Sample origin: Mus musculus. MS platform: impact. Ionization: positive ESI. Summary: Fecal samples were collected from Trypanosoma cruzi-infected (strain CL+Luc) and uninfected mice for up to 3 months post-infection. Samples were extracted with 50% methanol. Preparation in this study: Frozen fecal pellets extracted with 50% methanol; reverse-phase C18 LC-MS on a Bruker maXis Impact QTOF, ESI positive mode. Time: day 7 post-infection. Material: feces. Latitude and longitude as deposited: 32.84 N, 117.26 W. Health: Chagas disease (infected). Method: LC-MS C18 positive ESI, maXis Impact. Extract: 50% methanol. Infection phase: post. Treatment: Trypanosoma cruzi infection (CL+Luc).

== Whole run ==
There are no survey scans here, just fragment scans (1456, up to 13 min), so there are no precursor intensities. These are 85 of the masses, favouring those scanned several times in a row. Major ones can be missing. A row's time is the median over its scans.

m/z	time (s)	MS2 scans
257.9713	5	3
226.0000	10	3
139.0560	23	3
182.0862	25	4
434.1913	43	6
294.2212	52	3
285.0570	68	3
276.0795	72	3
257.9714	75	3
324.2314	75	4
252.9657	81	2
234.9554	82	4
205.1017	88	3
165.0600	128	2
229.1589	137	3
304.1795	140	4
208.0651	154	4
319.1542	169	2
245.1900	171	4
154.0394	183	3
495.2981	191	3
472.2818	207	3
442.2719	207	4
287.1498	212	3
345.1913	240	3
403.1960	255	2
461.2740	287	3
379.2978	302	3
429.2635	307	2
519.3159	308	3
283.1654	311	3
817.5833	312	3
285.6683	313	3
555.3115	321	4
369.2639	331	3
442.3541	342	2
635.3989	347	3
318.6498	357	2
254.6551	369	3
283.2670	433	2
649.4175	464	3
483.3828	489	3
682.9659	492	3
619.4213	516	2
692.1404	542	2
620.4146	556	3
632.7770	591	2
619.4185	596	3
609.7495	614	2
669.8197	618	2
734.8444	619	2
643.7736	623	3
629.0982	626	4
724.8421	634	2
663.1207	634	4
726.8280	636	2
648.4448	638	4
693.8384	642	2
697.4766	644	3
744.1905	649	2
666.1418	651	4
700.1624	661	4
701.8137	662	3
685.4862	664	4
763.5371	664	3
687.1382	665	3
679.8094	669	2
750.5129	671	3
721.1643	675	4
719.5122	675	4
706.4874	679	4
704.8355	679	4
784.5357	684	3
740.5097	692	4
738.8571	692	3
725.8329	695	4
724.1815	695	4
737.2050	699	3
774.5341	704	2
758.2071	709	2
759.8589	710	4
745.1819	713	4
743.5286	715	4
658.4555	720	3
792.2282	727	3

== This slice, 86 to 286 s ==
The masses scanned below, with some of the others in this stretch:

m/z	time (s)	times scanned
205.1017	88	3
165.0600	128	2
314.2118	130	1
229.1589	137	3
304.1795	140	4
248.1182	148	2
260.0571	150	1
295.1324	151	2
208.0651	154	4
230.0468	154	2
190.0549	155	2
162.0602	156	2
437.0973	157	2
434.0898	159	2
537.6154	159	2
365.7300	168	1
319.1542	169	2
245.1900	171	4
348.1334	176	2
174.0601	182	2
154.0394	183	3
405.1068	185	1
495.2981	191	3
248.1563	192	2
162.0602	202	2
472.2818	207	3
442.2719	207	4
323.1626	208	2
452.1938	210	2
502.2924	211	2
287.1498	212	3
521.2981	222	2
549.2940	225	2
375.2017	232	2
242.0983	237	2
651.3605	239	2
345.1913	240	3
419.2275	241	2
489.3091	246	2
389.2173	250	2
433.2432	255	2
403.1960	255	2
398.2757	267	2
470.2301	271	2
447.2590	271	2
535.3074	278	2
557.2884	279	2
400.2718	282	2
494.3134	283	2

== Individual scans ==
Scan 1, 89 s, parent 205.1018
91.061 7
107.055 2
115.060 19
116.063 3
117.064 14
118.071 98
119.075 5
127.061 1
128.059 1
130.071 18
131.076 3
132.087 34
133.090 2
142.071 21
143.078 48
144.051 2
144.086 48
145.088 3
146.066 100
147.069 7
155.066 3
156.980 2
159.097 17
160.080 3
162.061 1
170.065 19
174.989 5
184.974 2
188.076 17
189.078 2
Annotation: Neutral losses: NH3 to 188.076, H2O + NH3 to 170.065, CH2O2 to 159.097. Formula: undetermined. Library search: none.

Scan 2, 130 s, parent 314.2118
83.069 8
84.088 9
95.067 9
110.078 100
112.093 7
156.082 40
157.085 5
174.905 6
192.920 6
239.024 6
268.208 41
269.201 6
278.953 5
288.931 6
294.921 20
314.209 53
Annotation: Best ion formula, uncertain: C15H28N3O4+. This scan alone may not settle the call.

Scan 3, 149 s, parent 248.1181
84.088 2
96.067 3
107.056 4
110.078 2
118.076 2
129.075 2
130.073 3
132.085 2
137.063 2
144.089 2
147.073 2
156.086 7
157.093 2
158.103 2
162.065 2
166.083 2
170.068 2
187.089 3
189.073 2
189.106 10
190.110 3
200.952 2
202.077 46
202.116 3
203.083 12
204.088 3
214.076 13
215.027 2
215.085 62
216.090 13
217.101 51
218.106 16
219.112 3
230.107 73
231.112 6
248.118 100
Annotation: Neutral losses: H2O to 230.107, C2H6O to 202.077. Formula: undetermined. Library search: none.

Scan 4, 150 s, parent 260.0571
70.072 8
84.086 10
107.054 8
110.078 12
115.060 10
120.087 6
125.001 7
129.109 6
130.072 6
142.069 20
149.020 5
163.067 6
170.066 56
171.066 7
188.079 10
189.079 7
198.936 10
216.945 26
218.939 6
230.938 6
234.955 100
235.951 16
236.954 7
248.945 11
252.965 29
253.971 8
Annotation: Probably not a sample metabolite as such: iron adduct ion, FeC7H19NO4Na+.

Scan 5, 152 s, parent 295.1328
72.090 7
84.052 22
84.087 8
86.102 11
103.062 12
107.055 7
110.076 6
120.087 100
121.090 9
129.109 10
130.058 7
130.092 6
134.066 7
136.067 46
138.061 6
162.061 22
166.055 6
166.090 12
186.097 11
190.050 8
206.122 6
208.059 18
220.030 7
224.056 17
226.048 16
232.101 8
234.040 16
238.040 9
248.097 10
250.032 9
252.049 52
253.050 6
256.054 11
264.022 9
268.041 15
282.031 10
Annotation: Best ion formula, uncertain: C14H19N2O5+. This scan alone may not settle the call. Some main peaks are unassigned, so the spectrum may be mixed.

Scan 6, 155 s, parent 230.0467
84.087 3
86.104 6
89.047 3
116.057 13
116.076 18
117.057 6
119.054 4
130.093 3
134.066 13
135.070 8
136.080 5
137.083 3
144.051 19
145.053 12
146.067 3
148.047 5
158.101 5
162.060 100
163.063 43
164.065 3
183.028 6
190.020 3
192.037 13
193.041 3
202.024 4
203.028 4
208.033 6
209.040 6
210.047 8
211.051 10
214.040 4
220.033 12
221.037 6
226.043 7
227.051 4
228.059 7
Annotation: C7H13NNaO4S+; most likely C7H13NO4S as [M+Na]+. No structure assigned. Another ion of the same compound would help confirm this.
Peak assignments:
  162.060 C6H12NO2S+ loss of CHNaO2
  119.054 C5H11OS+

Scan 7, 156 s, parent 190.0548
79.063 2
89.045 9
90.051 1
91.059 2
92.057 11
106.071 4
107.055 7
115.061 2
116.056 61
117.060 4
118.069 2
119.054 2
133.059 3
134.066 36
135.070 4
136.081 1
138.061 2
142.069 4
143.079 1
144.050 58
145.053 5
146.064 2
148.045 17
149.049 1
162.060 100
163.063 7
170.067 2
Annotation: Appears at about the same time as scan 6, and together they fit one molecule, C7H13NO4S, as [M+Na]+ there and [M+H-H2O]+ here. That would make the ion C7H12NO3S+.

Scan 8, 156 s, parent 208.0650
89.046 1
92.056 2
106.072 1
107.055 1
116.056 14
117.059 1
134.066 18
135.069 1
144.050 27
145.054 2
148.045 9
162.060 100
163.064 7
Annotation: Comes out with scan 6, and the two masses fit one molecule, C7H13NO4S, as [M+Na]+ there and [M+H]+ here. That would make the ion C7H14NO4S+.
Peak assignments:
  162.060 C6H12NO2S+ loss of CH2O2
  148.045 C5H10NO2S+ loss of C2H4O2

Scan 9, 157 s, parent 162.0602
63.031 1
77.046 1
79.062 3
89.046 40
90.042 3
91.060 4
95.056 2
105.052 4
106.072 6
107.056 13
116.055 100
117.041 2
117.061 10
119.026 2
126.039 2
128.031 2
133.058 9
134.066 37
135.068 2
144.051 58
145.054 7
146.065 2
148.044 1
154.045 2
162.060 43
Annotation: Best ion formula, uncertain: C6H12NO2S+. This scan alone may not settle the call.

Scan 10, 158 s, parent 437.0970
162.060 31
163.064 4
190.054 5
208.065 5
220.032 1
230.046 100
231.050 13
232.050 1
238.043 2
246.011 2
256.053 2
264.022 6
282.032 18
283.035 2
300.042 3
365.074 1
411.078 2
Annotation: Best ion formula, uncertain: C20H18N2NaO8+.
Peak assignments:
  230.046 C12H8NO4+

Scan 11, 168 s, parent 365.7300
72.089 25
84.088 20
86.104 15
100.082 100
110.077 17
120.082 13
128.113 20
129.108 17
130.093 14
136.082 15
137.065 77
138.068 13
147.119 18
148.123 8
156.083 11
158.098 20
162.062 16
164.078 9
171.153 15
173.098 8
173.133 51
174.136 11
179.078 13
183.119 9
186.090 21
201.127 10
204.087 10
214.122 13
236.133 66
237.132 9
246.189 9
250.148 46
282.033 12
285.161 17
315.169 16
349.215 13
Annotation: Low-mass fragments fit 158.098 C11H12N+, 156.083 C11H10N+, 120.082 C8H10N+. Formula: undetermined. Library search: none.

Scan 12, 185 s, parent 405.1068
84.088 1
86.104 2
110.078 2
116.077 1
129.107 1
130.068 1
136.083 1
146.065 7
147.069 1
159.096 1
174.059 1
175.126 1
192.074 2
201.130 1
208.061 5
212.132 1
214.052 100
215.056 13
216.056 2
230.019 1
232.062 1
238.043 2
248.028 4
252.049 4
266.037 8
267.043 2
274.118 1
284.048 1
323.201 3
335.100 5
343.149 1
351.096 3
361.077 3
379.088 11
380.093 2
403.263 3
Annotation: Best ion formula, uncertain: C20H18N2NaO6+.
Peak assignments:
  335.100 C17H16N2NaO4+ loss of C3H2O2
  252.049 C9H11NNaO6+
  214.052 C12H8NO3+

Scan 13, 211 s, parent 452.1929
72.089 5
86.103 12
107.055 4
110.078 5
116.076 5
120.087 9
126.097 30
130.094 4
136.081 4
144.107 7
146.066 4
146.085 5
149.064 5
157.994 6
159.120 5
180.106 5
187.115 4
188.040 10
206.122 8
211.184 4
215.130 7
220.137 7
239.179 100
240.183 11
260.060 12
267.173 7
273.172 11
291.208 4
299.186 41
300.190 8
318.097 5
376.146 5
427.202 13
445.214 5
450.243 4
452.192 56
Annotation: Formula: undetermined. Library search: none.

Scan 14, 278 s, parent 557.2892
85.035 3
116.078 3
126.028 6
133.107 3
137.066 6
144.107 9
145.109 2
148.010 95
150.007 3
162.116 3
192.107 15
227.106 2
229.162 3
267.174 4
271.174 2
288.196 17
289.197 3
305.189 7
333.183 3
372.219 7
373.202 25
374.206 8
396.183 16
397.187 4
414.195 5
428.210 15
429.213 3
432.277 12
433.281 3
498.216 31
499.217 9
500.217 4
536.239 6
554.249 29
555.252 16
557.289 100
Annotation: Best ion formula, uncertain: C25H46N2NaO8S+. Another ion of the same compound would help confirm this.
Peak assignments:
  557.289 precursor
  498.216 C22H37NNaO8S+ loss of C3H9N
  396.183 C18H31NNaO5S+
  192.107 C8H18NO2S+

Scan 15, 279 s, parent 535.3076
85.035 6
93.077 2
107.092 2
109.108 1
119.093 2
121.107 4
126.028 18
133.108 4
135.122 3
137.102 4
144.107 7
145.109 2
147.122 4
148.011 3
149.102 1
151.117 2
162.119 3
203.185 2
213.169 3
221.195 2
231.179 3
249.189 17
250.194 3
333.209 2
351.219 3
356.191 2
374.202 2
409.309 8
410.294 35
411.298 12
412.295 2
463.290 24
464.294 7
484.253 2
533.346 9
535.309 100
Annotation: Best ion formula, uncertain: C25H47N2O8S+.
Peak assignments:
  535.309 precursor
  463.290 C22H43N2O6S+ loss of C3H4O2
  412.295 C19H42NO8+
  374.202 C18H32NO5S+
  356.191 C18H30NO4S+
  333.209 C17H33O4S+
  249.189 C13H29O2S+
  231.179 C13H27OS+
  213.169 C13H25S+
  203.185 C12H27S+
  147.122 C8H19S+
Ranked candidates for C25H46N2O8S [M+H]+:
  C[N+](C)(C)CC(CC(=O)[O-])OC(=O)CCCCCCCC=CCCCCCC(=O)NCCS(=O)(=O)O (in silico) (22%)
  something else (78%)

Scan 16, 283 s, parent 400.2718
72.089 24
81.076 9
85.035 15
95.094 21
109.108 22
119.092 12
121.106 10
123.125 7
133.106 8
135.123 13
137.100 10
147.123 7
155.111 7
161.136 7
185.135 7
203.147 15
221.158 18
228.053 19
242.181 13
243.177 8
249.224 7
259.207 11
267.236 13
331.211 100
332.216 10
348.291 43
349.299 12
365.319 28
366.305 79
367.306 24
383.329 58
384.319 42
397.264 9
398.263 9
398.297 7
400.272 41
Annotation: Best ion formula, uncertain: C21H38NO6+. Some main peaks are unassigned, so the spectrum may be mixed.

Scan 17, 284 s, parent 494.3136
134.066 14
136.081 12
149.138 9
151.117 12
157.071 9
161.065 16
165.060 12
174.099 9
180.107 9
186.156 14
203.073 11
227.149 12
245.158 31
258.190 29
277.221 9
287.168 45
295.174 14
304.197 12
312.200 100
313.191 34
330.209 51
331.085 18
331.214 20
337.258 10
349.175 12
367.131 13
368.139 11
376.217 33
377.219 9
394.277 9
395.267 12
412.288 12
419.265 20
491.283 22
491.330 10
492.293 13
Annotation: Best ion formula, uncertain: C27H44NO7+. The call may need more than this one scan.

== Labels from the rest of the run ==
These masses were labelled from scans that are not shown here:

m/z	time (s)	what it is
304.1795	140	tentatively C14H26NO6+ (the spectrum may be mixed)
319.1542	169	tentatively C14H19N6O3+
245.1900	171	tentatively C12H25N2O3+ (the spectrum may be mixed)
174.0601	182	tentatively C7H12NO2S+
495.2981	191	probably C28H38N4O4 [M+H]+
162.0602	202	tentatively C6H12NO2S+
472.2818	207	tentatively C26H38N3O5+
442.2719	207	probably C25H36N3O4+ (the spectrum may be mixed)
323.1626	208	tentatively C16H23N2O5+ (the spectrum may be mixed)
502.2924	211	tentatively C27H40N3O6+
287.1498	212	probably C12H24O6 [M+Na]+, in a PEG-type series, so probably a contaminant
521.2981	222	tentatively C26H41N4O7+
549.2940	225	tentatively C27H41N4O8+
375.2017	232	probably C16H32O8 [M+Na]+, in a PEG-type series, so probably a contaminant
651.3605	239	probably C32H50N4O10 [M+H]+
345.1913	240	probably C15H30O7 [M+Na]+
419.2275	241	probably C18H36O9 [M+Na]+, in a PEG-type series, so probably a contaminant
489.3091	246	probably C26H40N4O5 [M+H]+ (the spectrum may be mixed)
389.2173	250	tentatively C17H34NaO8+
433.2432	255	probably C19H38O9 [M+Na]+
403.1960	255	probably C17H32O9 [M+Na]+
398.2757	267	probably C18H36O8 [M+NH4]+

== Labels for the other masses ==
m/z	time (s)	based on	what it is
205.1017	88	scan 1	unassigned
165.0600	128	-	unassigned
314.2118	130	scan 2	tentatively C15H28N3O4+
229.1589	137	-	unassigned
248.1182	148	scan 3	unassigned
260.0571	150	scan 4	probably an iron adduct ion
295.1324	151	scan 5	tentatively C14H19N2O5+ (the spectrum may be mixed)
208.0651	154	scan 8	probably C7H13NO4S [M+H]+
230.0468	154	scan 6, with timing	probably [M+Na]+ of the molecule that gives 208.0651 (C7H13NO4S)
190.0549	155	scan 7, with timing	probably [M+H-H2O]+ of the molecule that gives 208.0651 (C7H13NO4S)
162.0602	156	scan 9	tentatively C6H12NO2S+
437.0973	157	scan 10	tentatively C20H18N2NaO8+
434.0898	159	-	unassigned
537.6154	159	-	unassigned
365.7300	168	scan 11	unassigned
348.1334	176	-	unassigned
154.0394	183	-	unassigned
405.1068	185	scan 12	tentatively C20H18N2NaO6+
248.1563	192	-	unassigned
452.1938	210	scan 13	unassigned
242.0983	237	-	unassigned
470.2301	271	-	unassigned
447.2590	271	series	probably an ethoxylated polymer, in a series 44.026 Da apart in neutral mass
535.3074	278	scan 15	tentatively C25H47N2O8S+
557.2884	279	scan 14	tentatively C25H46N2NaO8S+
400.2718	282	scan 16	tentatively C21H38NO6+ (the spectrum may be mixed)
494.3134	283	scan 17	tentatively C27H44NO7+

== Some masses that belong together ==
- At 154 s, 3 masses probably come from one molecule, C7H13NO4S: 208.0651 [M+H]+, 230.0468 [M+Na]+ and 190.0549 [M+H-H2O]+.